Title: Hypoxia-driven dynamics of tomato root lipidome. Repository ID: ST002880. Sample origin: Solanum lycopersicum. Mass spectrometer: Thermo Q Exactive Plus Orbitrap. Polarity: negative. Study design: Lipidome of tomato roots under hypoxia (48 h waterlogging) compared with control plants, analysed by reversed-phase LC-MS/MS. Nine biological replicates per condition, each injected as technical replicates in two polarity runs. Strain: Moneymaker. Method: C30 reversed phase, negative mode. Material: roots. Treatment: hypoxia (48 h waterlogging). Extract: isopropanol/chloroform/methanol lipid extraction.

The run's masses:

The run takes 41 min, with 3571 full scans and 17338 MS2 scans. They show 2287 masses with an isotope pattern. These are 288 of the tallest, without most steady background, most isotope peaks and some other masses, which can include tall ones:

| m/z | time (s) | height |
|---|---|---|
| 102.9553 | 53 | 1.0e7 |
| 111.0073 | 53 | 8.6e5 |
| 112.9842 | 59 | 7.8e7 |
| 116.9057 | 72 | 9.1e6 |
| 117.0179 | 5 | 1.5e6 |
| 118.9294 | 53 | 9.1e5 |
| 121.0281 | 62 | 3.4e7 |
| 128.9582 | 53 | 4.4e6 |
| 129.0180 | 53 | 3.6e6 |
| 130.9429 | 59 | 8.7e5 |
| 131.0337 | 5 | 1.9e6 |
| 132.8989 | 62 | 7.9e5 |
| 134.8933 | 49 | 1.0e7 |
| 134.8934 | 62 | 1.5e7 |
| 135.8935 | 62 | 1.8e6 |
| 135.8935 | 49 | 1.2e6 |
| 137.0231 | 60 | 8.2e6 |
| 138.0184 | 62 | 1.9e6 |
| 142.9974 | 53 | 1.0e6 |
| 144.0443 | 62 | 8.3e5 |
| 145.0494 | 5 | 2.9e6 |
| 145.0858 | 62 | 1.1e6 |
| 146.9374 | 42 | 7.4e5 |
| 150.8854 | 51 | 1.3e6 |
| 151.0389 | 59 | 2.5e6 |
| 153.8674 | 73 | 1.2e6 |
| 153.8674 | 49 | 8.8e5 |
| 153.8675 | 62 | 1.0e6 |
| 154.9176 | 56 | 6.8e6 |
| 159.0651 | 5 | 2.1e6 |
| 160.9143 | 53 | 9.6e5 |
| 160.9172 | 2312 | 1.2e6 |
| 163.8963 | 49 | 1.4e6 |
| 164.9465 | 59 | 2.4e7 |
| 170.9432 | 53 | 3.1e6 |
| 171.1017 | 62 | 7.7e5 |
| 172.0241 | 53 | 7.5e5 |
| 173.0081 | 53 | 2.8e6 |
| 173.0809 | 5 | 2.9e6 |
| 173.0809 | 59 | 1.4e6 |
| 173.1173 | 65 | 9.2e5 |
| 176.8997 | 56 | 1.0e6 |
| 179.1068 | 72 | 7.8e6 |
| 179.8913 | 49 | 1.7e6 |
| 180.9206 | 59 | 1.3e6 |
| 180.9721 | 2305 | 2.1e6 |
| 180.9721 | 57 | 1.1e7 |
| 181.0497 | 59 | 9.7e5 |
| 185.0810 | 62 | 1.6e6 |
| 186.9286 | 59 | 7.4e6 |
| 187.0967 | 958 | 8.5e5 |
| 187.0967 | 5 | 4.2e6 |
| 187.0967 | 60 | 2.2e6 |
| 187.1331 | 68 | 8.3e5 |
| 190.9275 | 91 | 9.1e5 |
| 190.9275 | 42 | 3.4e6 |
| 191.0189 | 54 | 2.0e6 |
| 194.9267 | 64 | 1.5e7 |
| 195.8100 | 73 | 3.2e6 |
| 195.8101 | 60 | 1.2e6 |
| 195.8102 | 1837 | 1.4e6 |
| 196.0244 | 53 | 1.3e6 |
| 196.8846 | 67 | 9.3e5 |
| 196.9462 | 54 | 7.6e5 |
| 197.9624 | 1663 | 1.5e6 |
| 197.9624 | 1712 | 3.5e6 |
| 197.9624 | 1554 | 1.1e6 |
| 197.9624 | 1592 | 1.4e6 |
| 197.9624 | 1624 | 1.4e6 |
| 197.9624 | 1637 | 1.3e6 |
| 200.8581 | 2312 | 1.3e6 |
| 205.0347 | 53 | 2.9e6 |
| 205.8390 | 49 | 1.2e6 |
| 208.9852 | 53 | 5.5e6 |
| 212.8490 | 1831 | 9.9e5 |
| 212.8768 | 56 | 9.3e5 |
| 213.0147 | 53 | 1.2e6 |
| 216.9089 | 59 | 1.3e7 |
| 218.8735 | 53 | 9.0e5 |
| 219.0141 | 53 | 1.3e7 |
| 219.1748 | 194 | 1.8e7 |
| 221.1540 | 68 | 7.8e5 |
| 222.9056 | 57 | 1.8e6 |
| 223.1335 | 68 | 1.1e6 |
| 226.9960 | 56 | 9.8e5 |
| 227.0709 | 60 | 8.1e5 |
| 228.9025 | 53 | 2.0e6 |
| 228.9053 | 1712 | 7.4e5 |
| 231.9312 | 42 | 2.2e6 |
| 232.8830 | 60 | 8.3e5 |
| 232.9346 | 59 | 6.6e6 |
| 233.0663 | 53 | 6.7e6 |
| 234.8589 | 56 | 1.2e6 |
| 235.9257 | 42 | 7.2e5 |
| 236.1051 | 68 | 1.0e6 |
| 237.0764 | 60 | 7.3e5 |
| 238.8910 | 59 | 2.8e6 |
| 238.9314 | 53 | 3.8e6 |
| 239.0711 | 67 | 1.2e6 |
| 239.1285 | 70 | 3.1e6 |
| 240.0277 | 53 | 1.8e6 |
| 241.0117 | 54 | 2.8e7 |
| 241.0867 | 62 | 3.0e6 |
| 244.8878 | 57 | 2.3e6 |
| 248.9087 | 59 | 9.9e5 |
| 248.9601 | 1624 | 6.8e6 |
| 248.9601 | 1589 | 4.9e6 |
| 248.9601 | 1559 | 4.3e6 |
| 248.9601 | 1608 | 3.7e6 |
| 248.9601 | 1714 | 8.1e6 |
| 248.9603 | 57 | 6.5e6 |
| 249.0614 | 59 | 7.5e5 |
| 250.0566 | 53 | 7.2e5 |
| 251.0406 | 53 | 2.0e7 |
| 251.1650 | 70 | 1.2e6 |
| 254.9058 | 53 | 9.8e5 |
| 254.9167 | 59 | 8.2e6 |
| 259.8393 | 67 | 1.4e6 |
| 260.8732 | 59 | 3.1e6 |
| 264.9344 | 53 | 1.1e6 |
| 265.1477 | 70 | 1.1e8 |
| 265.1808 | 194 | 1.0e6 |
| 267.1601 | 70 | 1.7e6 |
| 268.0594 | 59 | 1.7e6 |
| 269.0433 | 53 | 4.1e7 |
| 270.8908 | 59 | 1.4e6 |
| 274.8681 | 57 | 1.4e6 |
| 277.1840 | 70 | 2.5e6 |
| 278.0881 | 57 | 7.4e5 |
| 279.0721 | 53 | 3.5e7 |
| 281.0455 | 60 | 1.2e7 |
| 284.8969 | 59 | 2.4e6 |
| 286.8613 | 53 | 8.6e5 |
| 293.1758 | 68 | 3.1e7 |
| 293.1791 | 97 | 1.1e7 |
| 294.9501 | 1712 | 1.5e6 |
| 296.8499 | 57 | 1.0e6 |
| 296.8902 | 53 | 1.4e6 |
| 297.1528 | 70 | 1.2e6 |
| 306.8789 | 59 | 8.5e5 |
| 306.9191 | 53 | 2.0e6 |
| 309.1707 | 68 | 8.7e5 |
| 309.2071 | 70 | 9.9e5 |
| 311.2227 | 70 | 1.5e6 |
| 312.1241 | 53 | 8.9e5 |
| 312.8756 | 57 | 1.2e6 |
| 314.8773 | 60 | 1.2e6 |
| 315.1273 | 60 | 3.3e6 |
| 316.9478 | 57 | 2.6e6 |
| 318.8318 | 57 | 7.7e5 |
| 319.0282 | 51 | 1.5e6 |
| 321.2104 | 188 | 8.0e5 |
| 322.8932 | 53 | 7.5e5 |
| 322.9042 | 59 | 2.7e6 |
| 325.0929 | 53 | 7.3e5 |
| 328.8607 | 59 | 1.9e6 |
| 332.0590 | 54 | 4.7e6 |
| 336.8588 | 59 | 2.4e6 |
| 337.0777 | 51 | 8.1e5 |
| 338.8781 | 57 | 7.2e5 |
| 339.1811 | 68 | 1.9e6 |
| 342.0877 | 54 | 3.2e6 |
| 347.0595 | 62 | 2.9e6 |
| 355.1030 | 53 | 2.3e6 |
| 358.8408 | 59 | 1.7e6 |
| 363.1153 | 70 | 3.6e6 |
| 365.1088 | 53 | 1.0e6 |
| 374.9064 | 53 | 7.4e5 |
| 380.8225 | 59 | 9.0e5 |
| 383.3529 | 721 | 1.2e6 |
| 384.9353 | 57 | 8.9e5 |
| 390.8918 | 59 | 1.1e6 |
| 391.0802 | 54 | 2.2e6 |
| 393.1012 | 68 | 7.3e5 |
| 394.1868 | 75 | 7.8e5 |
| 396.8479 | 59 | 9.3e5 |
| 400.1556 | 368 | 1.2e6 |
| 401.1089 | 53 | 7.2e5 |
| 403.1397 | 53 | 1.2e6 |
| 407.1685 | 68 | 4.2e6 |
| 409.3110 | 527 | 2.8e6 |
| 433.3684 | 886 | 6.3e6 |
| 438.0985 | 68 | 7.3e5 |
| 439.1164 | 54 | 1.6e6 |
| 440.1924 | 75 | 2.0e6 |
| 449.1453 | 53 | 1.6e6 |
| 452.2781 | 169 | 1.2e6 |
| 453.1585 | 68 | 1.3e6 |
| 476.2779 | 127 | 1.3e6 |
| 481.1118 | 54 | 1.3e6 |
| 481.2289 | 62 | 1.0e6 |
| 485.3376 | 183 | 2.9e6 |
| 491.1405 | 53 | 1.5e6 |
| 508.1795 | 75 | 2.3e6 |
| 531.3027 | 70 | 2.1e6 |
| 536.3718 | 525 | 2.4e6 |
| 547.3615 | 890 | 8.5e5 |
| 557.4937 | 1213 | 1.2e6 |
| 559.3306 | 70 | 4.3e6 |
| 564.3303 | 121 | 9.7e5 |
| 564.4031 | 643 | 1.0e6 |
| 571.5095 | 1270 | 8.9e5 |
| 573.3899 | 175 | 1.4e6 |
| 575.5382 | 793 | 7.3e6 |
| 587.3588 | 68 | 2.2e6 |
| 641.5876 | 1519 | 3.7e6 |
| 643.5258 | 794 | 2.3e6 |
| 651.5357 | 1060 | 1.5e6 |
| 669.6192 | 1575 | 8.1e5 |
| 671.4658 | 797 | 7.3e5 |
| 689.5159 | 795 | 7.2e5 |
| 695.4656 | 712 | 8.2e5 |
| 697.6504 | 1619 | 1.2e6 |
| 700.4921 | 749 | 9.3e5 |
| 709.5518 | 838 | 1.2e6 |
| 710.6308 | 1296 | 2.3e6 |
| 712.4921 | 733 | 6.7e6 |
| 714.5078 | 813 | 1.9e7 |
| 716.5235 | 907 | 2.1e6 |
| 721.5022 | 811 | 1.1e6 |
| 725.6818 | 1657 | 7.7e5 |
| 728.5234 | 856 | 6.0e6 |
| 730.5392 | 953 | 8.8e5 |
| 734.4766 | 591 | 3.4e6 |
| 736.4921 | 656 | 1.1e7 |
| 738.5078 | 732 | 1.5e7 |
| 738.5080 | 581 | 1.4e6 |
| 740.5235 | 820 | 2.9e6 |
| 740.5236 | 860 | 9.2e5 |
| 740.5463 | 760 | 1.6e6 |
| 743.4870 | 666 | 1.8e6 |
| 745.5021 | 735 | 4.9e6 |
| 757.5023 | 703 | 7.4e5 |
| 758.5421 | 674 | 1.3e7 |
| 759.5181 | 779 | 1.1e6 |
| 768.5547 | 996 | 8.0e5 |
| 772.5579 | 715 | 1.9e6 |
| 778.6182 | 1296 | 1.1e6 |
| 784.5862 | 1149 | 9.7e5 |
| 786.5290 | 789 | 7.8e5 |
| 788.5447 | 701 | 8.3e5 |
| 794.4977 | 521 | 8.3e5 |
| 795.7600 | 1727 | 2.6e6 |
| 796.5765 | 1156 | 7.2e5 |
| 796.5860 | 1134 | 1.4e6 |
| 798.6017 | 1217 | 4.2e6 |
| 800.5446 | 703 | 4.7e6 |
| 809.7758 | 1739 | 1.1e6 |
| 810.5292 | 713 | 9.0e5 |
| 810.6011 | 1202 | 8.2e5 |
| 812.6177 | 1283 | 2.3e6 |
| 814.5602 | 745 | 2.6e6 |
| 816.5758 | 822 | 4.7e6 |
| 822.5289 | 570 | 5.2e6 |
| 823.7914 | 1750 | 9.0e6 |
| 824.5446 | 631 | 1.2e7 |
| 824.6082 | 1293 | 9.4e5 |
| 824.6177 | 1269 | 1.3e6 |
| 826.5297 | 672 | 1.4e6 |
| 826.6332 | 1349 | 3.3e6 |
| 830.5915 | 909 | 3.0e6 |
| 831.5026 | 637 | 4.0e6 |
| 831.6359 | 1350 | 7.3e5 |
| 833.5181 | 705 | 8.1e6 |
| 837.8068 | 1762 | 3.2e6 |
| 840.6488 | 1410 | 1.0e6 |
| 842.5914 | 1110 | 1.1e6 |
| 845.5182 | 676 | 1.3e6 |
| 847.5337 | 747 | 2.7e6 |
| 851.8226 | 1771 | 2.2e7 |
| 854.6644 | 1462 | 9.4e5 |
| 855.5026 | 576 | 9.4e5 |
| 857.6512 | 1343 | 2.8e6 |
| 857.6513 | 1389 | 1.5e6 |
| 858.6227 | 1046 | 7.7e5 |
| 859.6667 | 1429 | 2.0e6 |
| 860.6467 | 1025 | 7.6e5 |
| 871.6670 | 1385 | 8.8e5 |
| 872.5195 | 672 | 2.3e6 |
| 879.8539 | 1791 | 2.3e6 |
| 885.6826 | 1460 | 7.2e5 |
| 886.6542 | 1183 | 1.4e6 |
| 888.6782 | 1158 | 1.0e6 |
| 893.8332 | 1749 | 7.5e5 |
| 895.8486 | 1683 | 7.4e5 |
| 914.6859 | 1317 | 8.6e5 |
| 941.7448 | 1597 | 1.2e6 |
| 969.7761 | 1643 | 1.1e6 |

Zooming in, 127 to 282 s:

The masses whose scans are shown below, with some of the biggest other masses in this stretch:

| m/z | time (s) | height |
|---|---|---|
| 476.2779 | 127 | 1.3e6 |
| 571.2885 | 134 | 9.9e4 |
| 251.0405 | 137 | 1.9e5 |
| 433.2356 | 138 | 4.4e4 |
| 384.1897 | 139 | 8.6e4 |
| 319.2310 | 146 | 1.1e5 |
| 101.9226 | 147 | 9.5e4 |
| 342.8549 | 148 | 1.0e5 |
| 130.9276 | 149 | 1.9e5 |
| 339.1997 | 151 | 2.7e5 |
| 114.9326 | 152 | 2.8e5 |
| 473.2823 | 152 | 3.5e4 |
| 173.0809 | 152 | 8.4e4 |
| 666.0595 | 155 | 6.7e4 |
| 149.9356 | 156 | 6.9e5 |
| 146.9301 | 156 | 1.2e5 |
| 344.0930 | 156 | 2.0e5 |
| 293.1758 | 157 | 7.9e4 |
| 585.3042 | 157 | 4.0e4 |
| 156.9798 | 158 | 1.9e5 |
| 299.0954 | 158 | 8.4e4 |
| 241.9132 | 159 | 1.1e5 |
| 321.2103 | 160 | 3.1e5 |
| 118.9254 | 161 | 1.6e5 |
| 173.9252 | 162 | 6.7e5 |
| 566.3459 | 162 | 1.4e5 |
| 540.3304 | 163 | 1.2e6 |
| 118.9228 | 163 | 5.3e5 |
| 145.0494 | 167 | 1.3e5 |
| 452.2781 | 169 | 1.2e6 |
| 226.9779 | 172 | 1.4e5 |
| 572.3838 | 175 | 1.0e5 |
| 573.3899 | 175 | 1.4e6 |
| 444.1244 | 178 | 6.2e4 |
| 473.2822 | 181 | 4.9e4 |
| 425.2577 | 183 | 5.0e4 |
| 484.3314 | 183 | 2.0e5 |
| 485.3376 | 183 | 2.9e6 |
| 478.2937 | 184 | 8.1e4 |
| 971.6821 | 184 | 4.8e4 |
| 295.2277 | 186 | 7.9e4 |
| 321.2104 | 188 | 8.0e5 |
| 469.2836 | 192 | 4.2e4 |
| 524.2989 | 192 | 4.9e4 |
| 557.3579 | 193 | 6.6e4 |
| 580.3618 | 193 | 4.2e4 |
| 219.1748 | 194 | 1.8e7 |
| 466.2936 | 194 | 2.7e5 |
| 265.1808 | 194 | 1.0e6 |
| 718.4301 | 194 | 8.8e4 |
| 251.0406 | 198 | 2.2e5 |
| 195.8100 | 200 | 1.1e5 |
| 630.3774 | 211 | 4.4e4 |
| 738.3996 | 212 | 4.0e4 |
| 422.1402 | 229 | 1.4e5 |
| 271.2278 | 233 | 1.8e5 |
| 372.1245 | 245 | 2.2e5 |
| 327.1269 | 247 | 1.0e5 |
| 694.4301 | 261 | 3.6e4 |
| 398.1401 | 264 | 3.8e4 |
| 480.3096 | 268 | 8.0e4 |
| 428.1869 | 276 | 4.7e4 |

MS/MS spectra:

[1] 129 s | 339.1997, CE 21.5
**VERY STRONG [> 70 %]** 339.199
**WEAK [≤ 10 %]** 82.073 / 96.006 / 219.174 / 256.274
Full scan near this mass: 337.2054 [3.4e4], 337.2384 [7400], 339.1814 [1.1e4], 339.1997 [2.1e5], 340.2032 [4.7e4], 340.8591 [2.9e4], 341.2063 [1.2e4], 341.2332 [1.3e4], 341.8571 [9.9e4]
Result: Composition C19H31O3S-; not identified further. This scan alone may not settle the call.

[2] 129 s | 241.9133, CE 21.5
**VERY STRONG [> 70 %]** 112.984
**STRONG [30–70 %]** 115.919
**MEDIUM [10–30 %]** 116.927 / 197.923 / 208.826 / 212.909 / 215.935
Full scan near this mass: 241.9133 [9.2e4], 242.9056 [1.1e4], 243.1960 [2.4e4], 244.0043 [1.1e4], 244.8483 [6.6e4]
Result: Reads as inorganic or metal-containing ion. Estimated probability 0.80.

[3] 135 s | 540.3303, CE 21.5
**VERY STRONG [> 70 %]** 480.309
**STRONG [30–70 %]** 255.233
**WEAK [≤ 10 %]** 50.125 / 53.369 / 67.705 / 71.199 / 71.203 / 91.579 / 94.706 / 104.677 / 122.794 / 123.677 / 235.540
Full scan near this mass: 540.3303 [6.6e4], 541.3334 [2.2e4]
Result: Probably LPC 16:0, C24H50NO7P, as [M+HCOO]-. Estimated probability 0.81.
Assigned peaks:
  255.233 = C16H31O2-
  480.309 = C23H47NO7P-

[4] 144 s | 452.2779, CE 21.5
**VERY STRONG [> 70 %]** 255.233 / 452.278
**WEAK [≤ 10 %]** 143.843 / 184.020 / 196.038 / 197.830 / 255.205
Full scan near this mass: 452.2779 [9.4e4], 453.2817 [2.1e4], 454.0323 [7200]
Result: LPE 16:0, C21H44NO7P, [M-H]-; lysophosphatidylethanolamine by its class-specific fragments.
Assigned peaks:
  196.038 = C5H11NO5P-
  255.233 = C16H31O2-
  452.278 = precursor

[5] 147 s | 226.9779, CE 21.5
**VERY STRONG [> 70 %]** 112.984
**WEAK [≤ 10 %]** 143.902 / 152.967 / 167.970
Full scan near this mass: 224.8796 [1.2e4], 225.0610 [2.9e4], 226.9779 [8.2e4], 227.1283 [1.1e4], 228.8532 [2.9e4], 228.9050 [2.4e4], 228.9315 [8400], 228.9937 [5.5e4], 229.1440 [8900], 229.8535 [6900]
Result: Reads as inorganic or metal-containing ion. Estimated probability 0.65.

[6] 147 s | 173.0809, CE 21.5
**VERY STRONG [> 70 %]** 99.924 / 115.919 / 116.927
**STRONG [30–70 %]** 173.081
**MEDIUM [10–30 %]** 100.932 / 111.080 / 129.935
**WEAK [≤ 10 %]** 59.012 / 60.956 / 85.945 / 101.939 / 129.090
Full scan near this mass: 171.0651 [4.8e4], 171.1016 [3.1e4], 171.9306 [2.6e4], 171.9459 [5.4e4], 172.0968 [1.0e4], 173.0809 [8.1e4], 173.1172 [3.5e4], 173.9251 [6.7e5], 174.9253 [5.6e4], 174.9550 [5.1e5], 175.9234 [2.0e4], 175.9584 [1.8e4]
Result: Reads as inorganic or metal-containing ion. Estimated probability 0.80.

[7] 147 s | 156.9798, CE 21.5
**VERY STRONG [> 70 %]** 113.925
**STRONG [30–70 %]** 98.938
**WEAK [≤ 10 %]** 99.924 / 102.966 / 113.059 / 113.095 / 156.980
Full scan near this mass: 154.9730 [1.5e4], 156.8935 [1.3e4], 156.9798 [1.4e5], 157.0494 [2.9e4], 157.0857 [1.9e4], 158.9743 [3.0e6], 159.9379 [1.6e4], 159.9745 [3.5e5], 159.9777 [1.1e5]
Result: Reads as inorganic or metal-containing ion. Estimated probability 0.80.

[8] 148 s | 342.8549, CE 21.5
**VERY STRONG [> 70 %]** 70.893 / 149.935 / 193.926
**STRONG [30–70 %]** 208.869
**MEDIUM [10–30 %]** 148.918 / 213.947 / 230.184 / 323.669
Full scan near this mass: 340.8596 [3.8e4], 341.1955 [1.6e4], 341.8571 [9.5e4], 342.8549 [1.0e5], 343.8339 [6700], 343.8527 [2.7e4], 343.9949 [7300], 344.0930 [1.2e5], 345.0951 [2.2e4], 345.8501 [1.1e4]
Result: Reads as inorganic or metal-containing ion. This scan alone may not settle the call. Estimated probability 0.78.

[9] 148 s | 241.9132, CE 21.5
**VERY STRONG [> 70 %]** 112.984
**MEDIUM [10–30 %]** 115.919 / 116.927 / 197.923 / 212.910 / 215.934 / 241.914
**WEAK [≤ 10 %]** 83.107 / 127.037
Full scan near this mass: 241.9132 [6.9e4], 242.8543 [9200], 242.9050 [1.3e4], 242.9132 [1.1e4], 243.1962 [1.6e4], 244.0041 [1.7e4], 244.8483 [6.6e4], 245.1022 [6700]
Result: Reads as inorganic or metal-containing ion. Estimated probability 0.80.

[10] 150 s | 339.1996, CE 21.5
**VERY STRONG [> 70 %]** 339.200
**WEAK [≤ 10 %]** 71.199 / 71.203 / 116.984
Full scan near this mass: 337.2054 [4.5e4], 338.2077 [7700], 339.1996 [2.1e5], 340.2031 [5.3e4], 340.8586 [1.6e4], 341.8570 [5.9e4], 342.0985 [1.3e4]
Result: Composition C19H31O3S-; not identified further. This scan alone may not settle the call.

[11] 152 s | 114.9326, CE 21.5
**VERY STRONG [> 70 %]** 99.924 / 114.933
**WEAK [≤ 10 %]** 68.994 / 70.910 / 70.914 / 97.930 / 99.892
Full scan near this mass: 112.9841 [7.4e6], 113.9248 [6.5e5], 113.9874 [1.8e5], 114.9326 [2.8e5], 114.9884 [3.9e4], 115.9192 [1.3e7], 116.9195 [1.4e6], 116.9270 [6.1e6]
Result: Reads as inorganic or metal-containing ion. This scan alone may not settle the call. Estimated probability 0.78.

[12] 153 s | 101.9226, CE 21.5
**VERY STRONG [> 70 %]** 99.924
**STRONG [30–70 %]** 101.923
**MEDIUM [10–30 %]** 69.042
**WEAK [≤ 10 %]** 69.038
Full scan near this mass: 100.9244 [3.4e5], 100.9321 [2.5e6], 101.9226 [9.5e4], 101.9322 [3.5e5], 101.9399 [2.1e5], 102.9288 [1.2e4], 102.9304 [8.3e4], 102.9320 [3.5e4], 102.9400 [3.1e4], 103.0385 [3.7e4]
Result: Reads as inorganic or metal-containing ion. This scan alone may not settle the call. Estimated probability 0.78. The spectrum may be mixed.

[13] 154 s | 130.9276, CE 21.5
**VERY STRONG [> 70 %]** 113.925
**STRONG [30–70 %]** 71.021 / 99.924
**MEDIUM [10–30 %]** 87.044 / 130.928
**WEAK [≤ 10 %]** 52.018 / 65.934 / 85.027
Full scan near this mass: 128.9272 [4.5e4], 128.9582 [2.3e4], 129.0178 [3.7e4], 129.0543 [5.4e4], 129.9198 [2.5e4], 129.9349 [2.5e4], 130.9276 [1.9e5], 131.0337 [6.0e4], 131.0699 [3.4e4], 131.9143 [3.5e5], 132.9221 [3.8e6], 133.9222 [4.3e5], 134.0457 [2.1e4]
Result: Reads as inorganic or metal-containing ion. Estimated probability 0.80.

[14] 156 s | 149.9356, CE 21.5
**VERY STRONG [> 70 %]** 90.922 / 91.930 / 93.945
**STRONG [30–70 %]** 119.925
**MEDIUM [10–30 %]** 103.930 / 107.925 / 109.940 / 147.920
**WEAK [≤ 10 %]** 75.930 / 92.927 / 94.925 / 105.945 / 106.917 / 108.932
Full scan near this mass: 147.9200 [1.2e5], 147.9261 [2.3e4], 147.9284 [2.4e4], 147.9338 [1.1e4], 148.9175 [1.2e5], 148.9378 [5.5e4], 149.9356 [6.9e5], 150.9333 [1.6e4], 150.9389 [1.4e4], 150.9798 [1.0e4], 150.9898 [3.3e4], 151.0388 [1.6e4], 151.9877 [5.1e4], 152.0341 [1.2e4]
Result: Reads as inorganic or metal-containing ion. Estimated probability 0.80.

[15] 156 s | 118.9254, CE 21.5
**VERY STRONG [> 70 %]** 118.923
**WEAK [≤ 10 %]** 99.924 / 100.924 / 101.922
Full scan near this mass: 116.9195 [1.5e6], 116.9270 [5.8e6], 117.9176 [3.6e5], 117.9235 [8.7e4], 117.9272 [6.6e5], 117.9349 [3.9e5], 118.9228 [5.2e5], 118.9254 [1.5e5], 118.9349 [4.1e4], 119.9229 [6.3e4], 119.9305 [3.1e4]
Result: Reads as inorganic or metal-containing ion. Estimated probability 0.80.

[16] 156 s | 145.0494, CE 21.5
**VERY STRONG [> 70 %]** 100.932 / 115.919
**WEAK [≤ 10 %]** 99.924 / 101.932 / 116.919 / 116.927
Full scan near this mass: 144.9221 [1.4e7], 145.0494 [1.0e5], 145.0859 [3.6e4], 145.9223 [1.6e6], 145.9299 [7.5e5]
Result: Reads as inorganic or metal-containing ion. Estimated probability 0.80. The spectrum may be mixed.

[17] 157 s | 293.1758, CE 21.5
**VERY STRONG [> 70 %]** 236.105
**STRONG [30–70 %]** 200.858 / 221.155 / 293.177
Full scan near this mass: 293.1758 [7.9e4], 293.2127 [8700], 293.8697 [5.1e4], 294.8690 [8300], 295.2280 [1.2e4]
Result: Composition C17H25O4-; not identified further. Estimated probability 0.99.
Assigned peaks:
  221.155 = C14H21O2-
  236.105 = C13H16O4-•
  293.177 = precursor

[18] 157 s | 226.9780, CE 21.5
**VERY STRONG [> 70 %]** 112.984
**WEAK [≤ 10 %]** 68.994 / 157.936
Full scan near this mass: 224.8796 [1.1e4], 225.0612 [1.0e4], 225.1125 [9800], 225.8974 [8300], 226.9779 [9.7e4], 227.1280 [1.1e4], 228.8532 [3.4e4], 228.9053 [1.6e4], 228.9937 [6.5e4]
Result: Reads as inorganic or metal-containing ion. This scan alone may not settle the call. Estimated probability 0.78.

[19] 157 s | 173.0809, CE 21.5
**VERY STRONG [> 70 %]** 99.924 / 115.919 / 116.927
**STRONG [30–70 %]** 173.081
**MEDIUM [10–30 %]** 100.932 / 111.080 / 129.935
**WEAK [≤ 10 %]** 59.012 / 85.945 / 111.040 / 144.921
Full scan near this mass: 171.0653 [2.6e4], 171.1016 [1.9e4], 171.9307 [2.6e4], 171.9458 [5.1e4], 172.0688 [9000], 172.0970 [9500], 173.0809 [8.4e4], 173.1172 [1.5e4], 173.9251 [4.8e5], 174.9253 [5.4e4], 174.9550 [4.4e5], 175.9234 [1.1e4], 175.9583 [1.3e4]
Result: Reads as inorganic or metal-containing ion. Estimated probability 0.80.

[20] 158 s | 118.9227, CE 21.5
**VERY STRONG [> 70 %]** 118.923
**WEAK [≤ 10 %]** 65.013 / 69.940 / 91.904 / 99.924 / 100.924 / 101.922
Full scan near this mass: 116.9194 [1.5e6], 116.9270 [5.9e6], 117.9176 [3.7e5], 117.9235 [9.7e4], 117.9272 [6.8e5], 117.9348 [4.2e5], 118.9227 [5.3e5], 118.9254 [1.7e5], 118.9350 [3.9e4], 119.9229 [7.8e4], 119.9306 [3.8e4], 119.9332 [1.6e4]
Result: Reads as inorganic or metal-containing ion. Estimated probability 0.80.

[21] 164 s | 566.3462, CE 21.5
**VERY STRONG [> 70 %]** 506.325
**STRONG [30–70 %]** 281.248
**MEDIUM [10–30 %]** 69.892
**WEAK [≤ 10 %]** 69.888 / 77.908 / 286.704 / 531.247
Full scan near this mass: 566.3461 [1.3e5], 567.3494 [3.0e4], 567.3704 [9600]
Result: Level 3: LPC 18:1 | C26H52NO7P | [M+HCOO]-. The chain is known only by its carbons and double bonds.
Assigned peaks:
  281.248 = C18H33O2-
  506.325 = C25H49NO7P-

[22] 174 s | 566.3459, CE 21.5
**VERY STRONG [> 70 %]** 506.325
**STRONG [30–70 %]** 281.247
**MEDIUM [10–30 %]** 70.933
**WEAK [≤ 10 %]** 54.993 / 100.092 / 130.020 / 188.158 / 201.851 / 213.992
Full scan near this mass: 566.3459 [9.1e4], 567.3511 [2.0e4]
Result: Lipid: LPC 18:1 (C26H52NO7P, [M+HCOO]-). Double-bond position and branching are not determined.
Assigned peaks:
  281.247 = C18H33O2-
  506.325 = C25H49NO7P-

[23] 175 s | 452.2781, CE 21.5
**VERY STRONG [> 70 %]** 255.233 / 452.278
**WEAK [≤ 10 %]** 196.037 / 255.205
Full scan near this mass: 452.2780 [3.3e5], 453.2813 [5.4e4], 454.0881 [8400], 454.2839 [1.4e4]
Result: [M-H]- of LPE 16:0, C21H44NO7P (rule-based lipid annotation).
Assigned peaks:
  196.037 = C5H11NO5P-
  255.233 = C16H31O2-
  452.278 = precursor

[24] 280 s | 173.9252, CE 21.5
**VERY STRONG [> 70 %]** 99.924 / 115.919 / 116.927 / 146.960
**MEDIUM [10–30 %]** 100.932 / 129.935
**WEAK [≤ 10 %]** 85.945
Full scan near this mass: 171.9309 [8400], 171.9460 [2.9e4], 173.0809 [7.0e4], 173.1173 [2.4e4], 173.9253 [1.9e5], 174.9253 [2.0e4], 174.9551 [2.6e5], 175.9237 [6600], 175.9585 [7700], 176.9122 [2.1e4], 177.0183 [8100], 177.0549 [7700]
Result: Reads as inorganic or metal-containing ion. Estimated probability 0.80.

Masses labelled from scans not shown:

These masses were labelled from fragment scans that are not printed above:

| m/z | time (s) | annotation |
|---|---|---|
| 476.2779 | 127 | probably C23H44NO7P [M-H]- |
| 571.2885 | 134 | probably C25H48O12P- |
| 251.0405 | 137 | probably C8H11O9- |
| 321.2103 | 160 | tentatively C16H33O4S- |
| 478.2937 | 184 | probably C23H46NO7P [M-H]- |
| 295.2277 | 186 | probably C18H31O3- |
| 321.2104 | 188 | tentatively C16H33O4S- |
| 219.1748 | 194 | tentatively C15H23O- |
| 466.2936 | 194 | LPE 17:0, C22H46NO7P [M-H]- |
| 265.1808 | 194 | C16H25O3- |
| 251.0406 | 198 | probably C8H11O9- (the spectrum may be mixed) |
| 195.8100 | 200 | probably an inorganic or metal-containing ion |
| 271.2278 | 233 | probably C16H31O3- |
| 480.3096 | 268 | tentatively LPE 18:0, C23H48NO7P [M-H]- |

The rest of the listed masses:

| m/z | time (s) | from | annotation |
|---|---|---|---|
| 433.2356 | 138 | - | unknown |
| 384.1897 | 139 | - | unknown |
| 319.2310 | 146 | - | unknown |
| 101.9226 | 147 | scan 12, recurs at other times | probably an inorganic or metal-containing ion (perhaps background, or a peak's tail) |
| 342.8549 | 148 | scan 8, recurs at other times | probably an inorganic or metal-containing ion (perhaps background, or a peak's tail) |
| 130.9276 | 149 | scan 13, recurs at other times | probably an inorganic or metal-containing ion (perhaps background, or a peak's tail) |
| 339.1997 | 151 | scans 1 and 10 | probably C19H31O3S- |
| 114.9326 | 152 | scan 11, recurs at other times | probably an inorganic or metal-containing ion (perhaps background, or a peak's tail) |
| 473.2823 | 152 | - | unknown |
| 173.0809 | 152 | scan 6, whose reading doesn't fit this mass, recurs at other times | unknown (perhaps background, or a peak's tail) |
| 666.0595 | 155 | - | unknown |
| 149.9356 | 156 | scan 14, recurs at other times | probably an inorganic or metal-containing ion (perhaps background, or a peak's tail) |
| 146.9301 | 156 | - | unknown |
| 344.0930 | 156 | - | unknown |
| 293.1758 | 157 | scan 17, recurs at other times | C17H25O4- (perhaps background, or a peak's tail) |
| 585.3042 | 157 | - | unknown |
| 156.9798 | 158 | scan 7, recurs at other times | probably an inorganic or metal-containing ion (perhaps background, or a peak's tail) |
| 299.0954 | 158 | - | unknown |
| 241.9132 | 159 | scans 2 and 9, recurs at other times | probably an inorganic or metal-containing ion (perhaps background, or a peak's tail) |
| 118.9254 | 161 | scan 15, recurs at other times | probably an inorganic or metal-containing ion (perhaps background, or a peak's tail) |
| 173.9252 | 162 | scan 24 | probably an inorganic or metal-containing ion |
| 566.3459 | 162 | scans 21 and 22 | LPC 18:1, C26H52NO7P [M+HCOO]- |
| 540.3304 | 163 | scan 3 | likely LPC 16:0, C24H50NO7P [M+HCOO]- |
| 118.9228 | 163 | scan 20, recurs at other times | probably an inorganic or metal-containing ion (perhaps background, or a peak's tail) |
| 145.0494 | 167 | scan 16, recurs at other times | probably an inorganic or metal-containing ion (perhaps background, or a peak's tail) |
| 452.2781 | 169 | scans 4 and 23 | LPE 16:0, C21H44NO7P [M-H]- |
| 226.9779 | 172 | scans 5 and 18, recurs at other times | probably an inorganic or metal-containing ion (perhaps background, or a peak's tail) |
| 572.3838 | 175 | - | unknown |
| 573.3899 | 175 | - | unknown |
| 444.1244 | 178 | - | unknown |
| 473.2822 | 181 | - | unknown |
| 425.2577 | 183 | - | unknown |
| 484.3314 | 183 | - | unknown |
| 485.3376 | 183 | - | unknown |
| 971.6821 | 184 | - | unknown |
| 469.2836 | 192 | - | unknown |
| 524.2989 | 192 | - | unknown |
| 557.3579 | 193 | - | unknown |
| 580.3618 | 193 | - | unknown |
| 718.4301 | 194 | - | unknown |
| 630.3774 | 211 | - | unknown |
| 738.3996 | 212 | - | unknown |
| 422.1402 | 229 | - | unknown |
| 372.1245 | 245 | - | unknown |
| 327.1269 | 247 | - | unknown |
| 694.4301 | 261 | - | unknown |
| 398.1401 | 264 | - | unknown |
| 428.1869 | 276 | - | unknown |